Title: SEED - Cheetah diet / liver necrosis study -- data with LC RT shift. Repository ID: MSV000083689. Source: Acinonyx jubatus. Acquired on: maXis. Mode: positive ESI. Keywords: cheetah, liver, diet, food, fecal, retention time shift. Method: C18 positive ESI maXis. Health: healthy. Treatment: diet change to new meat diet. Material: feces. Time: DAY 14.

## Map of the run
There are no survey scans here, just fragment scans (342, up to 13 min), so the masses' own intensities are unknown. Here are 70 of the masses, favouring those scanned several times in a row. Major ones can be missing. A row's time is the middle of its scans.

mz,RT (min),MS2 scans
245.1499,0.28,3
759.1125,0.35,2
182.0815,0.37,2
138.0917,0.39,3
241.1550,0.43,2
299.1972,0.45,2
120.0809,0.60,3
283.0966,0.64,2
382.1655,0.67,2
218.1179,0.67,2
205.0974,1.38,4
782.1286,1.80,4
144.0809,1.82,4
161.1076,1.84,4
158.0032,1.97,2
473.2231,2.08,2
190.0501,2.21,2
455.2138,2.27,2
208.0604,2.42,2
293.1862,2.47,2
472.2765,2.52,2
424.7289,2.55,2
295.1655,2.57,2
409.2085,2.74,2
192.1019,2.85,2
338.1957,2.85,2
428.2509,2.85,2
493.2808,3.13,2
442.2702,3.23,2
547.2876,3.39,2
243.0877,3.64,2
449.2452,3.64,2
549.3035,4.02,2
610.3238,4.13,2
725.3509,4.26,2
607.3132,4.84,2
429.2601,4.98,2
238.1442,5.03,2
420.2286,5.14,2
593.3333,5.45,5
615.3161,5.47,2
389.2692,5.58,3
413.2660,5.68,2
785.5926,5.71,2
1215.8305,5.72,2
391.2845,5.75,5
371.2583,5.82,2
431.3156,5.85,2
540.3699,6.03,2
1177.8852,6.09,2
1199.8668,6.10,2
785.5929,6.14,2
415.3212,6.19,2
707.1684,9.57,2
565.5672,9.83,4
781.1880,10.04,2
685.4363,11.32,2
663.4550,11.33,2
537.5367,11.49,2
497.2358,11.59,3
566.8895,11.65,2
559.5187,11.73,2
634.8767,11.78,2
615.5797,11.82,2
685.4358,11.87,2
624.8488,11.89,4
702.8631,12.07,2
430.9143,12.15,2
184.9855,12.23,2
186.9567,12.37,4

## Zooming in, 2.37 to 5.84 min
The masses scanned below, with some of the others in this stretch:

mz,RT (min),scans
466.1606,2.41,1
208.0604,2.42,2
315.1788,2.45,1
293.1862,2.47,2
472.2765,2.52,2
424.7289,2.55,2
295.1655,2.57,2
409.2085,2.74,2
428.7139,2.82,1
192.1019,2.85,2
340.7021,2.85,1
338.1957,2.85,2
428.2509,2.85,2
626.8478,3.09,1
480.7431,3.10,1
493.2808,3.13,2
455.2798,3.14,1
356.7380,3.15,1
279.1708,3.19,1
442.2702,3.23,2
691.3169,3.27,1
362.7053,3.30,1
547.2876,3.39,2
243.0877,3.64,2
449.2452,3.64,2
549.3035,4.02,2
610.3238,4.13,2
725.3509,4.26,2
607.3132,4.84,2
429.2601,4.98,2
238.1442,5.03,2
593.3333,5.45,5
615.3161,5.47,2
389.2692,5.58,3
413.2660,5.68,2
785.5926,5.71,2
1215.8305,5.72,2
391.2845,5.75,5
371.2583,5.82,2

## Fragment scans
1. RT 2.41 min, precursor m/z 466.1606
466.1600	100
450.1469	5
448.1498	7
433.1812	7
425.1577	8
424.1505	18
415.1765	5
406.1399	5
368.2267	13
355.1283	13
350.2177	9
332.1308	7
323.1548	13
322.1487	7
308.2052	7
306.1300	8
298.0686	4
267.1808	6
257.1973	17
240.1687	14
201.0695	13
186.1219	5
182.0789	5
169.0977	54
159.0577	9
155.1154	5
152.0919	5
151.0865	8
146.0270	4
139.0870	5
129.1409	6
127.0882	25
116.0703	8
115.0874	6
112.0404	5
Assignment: Mass differences fit H2O to 448.1498, C2H2O to 424.1505. By mass alone: 169.0977 C8H13N2O2+, 139.0870 C7H11N2O+, 116.0703 C5H10NO2+, 115.0874 C5H11N2O+. Formula: undetermined. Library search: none.

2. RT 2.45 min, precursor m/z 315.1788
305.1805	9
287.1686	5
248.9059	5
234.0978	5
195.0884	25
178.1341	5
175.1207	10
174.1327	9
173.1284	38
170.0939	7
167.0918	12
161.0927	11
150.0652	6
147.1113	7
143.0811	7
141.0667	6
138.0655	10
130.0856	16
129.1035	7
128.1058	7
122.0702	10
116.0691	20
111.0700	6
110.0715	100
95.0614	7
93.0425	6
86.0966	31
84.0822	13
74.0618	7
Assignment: By mass alone: 167.0918 C6H15O5+, 143.0811 C6H11N2O2+, 110.0715 C5H8N3+, 86.0966 C5H12N+. Possible markers: 110.0715 (histidine immonium), 86.0966 (leucine or isoleucine immonium). Formula: undetermined. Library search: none.

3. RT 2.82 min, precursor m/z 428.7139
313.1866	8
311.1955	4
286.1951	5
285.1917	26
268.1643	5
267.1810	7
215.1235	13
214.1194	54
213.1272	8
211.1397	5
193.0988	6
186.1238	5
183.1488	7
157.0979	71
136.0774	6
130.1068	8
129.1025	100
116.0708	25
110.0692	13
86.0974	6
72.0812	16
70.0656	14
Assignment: By mass alone: 129.1025 C6H13N2O+, 116.0708 C5H10NO2+, 72.0812 C4H10N+, 70.0656 C4H8N+. Formula: undetermined. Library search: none.

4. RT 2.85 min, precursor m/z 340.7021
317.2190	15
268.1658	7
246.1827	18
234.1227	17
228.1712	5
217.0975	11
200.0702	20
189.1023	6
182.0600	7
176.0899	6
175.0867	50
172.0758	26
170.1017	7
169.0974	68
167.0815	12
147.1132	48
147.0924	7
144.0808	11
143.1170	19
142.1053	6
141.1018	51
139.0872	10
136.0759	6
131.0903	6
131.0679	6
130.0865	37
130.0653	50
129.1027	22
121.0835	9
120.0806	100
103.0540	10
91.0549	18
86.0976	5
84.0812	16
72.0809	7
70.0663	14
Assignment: By mass alone: 139.0872 C7H11N2O+, 136.0759 C8H10NO+, 130.0865 C6H12NO2+, 130.0653 C9H8N+, 129.1027 C6H13N2O+, 120.0806 C8H10N+, 103.0540 C8H7+, 91.0549 C7H7+, 84.0812 C5H10N+, 72.0809 C4H10N+. Possible markers: 130.0653 (indole methylene), 120.0806 (phenylalanine immonium), 91.0549 (benzyl or tropylium). Formula: undetermined. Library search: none.

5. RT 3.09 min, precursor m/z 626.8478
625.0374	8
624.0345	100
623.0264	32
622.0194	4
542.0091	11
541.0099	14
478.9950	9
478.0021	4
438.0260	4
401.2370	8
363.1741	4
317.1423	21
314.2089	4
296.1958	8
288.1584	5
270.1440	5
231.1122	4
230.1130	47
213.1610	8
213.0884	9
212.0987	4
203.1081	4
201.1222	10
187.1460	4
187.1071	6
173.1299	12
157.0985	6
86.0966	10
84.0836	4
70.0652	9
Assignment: By mass alone: 86.0966 C5H12N+, 70.0652 C4H8N+. Formula: undetermined. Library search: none.

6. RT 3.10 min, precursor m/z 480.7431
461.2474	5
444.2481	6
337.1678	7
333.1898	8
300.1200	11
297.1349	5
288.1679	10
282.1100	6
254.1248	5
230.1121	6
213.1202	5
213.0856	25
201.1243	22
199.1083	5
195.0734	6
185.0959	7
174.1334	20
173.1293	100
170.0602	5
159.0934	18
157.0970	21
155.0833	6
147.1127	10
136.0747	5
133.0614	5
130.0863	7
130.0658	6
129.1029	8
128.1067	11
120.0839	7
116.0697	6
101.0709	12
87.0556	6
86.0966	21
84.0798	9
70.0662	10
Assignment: By mass alone: 147.1127 C6H15N2O2+, 130.0863 C6H12NO2+, 130.0658 C9H8N+, 129.1029 C6H13N2O+, 101.0709 C4H9N2O+, 87.0556 C3H7N2O+, 86.0966 C5H12N+. Possible markers: 86.0966 (leucine or isoleucine immonium). Formula: undetermined. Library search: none.

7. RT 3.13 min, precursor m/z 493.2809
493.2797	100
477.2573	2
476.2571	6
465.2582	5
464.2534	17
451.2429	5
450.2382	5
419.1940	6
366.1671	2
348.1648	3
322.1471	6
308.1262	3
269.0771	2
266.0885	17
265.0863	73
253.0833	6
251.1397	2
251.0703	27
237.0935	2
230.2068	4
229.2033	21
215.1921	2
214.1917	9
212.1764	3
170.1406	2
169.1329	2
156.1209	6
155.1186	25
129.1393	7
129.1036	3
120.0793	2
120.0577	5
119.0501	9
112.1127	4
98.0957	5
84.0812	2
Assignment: [M+H]+ of C28H36N4O4; a weak lead is O=C1C2c3cc(ccc3OC2c2ccc(O)cc2)C2CC(O)=NCCCN1CCCCNCCCN2 or something close to it.
Possible structures for C28H36N4O4 [M+H]+ (probability):
- 0.35 O=C1C2c3cc(ccc3OC2c2ccc(O)cc2)C2CC(O)=NCCCN1CCCCNCCCN2
- 0.12 O=C1CC2NCCCNCCCCN(CCCN1)C(=O)C=Cc1ccc(O)c(c1)Oc1ccc2cc1
- 0.11 O=C1CC2NCCCNCCCCN(CCCN1)C(=O)C1c3c(cccc32)OC1c1ccc(O)cc1
- 0.06 O=C1CC2NCCCCNCCCN(CCCN1)C(=O)C1c3cc2ccc3OC1c1ccc(O)cc1
- 0.36 other
Assigned peaks:
- 98.0957: C6H12N+
- 112.1127: C7H14N+
- 119.0501: C8H7O+
- 129.1393: C7H17N2+
- 155.1186: C8H15N2O+
- 212.1764: C11H22N3O+
- 214.1917: C11H24N3O+
- 229.2033: C11H25N4O+
- 251.0703: C16H11O3+
- 265.0863: C17H13O3+
- 450.2382: C26H32N3O4+
- 464.2534: C27H34N3O4+
- 476.2571: C28H34N3O4+
- 493.2797: C28H37N4O4+ precursor

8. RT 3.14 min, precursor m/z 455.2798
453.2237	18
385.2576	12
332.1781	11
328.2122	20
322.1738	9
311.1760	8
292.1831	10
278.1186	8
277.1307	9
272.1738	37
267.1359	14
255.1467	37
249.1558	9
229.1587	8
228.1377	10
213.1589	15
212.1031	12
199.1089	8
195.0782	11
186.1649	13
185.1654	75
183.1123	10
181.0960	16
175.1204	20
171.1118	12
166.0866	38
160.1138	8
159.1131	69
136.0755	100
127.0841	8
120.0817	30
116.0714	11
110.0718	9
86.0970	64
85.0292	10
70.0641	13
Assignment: By mass alone: 159.1131 C7H15N2O2+, 120.0817 C8H10N+, 116.0714 C5H10NO2+, 86.0970 C5H12N+, 85.0292 C4H5O2+. Possible markers: 120.0817 (phenylalanine immonium), 86.0970 (leucine or isoleucine immonium). Formula: undetermined. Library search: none.

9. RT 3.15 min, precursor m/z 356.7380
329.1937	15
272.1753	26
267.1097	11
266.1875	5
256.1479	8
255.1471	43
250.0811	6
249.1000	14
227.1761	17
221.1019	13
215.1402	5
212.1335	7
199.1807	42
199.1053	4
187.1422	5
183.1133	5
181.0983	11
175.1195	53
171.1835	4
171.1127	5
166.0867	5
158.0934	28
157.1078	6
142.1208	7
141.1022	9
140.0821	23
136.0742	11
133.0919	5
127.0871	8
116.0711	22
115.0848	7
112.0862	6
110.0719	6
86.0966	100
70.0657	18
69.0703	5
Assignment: By mass alone: 141.1022 C7H13N2O+, 140.0821 C6H10N3O+, 127.0871 C6H11N2O+, 116.0711 C5H10NO2+, 86.0966 C5H12N+, 70.0657 C4H8N+. Possible markers: 86.0966 (leucine or isoleucine immonium), 70.0657 (proline immonium). Formula: undetermined. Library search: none.

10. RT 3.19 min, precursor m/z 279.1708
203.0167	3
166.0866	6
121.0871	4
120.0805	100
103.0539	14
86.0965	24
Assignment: [M+H]+ of C15H22N2O3; a weak lead is H-Phe-Leu-OH, CC(C)CC(NC(=O)C(N)Cc1ccccc1)C(=O)O or something close to it.
Assigned peaks:
- 86.0965: C5H12N+
- 103.0539: C8H7+
- 120.0805: C8H10N+
- 166.0866: C9H12NO2+

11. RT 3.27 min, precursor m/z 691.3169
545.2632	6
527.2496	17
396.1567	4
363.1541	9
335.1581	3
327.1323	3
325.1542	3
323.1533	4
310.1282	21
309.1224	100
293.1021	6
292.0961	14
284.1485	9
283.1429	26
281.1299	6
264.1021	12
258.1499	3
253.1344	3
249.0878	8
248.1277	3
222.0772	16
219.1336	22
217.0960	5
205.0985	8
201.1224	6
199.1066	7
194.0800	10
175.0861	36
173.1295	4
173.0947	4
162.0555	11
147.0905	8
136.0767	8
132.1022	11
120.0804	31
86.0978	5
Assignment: Best ion formula, uncertain: C33H47N4O12+.
Assigned peaks:
- 120.0804: C8H10N+
- 132.1022: C6H14NO2+
- 136.0767: C8H10NO+
- 162.0555: C9H8NO2+
- 173.1295: C8H17N2O2+
- 175.0861: C10H11N2O+
- 194.0800: C8H10N4O2+•
- 219.1336: C9H19N2O4+
- 222.0772: C11H12NO4+
- 249.0878: C12H13N2O4+
- 264.1021: C17H14NO2+
- 281.1299: C17H17N2O2+
- 283.1429: C14H21NO5+•
- 309.1224: C15H19NO6+•
- 363.1541: C18H23N2O6+
- 396.1567: C21H22N3O5+

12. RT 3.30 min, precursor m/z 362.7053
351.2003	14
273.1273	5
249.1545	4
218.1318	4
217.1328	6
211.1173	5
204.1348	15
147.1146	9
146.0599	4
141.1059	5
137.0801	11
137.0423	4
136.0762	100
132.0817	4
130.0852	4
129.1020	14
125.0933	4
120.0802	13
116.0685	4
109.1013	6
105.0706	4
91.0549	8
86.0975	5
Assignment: By mass alone: 136.0762 C8H10NO+, 109.1013 C8H13+, 91.0549 C7H7+. Possible markers: 136.0762 (tyrosine immonium). Formula: undetermined. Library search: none.

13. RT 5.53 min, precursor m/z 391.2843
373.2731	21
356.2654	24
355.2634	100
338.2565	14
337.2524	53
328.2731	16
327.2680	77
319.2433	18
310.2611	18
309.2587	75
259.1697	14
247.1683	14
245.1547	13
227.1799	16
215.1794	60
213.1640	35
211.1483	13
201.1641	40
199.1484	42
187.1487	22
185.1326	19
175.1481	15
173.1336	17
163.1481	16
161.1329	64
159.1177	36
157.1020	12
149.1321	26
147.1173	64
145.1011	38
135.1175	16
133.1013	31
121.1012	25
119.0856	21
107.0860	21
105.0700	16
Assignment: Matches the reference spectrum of 12-Ketolithocholic acid. Formula C24H38O4, ion [M+H]+, structure CC(CCC(=O)O)C1CCC2C3CCC4CC(O)CCC4(C)C3CC(=O)C12C. Class: Steroids and steroid derivatives.
Assigned peaks:
- 105.0700: C8H9+
- 107.0860: C8H11+
- 119.0856: C9H11+
- 121.1012: C9H13+
- 133.1013: C10H13+
- 135.1175: C10H15+
- 145.1011: C11H13+
- 147.1173: C11H15+
- 149.1321: C11H17+
- 157.1020: C12H13+
- 159.1177: C12H15+
- 161.1329: C12H17+
- 163.1481: C12H19+
- 173.1336: C13H17+
- 175.1481: C13H19+
- 185.1326: C14H17+
- 187.1487: C14H19+
- 199.1484: C15H19+
- 201.1641: C15H21+
- 211.1483: C16H19+
- 213.1640: C16H21+
- 215.1794: C16H23+
- 227.1799: C17H23+
- 245.1547: C16H21O2+
- 259.1697: C17H23O2+
- 309.2587: C23H33+
- 319.2433: C24H31+
- 327.2680: C23H35O+
- 337.2524: C24H33O+
- 355.2634: C24H35O2+
- 373.2731: C24H37O3+

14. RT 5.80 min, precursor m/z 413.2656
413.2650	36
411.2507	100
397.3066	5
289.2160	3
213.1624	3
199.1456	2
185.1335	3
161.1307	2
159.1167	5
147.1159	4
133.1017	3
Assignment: This mass peaks at the same time as that of scan 13, and the two masses fit one molecule, C24H38O4, as [M+H]+ there and [M+Na]+ here. The ion is then C24H38NaO4+.

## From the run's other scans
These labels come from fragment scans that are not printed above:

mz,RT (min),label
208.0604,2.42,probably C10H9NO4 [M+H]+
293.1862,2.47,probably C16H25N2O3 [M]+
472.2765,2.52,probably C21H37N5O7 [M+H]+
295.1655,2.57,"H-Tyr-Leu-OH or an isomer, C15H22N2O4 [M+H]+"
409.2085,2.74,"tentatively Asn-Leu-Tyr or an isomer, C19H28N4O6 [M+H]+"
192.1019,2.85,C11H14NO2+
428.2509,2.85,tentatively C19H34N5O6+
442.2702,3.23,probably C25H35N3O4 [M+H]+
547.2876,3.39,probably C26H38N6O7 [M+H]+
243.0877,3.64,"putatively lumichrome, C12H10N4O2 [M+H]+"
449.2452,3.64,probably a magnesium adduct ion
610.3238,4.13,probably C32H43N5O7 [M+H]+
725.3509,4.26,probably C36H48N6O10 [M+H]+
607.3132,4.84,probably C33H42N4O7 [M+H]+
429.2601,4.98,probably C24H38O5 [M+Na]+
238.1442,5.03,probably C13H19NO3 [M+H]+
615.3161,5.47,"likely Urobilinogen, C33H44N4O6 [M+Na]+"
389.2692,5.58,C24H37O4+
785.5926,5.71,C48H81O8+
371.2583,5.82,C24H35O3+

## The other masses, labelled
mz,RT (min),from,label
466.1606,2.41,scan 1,no label
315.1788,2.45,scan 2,no label
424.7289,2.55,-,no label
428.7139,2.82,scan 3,no label
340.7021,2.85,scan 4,no label
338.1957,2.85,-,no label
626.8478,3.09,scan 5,no label
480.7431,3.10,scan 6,no label
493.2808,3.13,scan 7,"tentatively O=C1C2c3cc(ccc3OC2c2ccc(O)cc2)C2CC(O)=NCCCN1CCCCNCCCN2 or an isomer, C28H36N4O4 [M+H]+"
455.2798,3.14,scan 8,no label
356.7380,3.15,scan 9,no label
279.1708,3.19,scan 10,"tentatively H-Phe-Leu-OH or an isomer, C15H22N2O3 [M+H]+"
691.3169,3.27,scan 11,tentatively C33H47N4O12+
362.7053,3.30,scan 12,no label
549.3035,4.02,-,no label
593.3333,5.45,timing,probably [M+H]+ of the molecule that gives 615.3161 (likely Urobilinogen)
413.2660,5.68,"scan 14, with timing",probably [M+Na]+ of the molecule that gives 391.2845 (putatively 12-Ketolithocholic acid)
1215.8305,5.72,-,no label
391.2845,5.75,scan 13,"putatively 12-Ketolithocholic acid, C24H38O4 [M+H]+"

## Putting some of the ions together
- At 5.47 min, 2 masses probably come from one molecule, likely Urobilinogen (C33H44N4O6): 615.3161 [M+Na]+ and 593.3333 [M+H]+.
- At 5.75 min, 2 masses probably come from one molecule, putatively 12-Ketolithocholic acid (C24H38O4): 391.2845 [M+H]+ and 413.2660 [M+Na]+.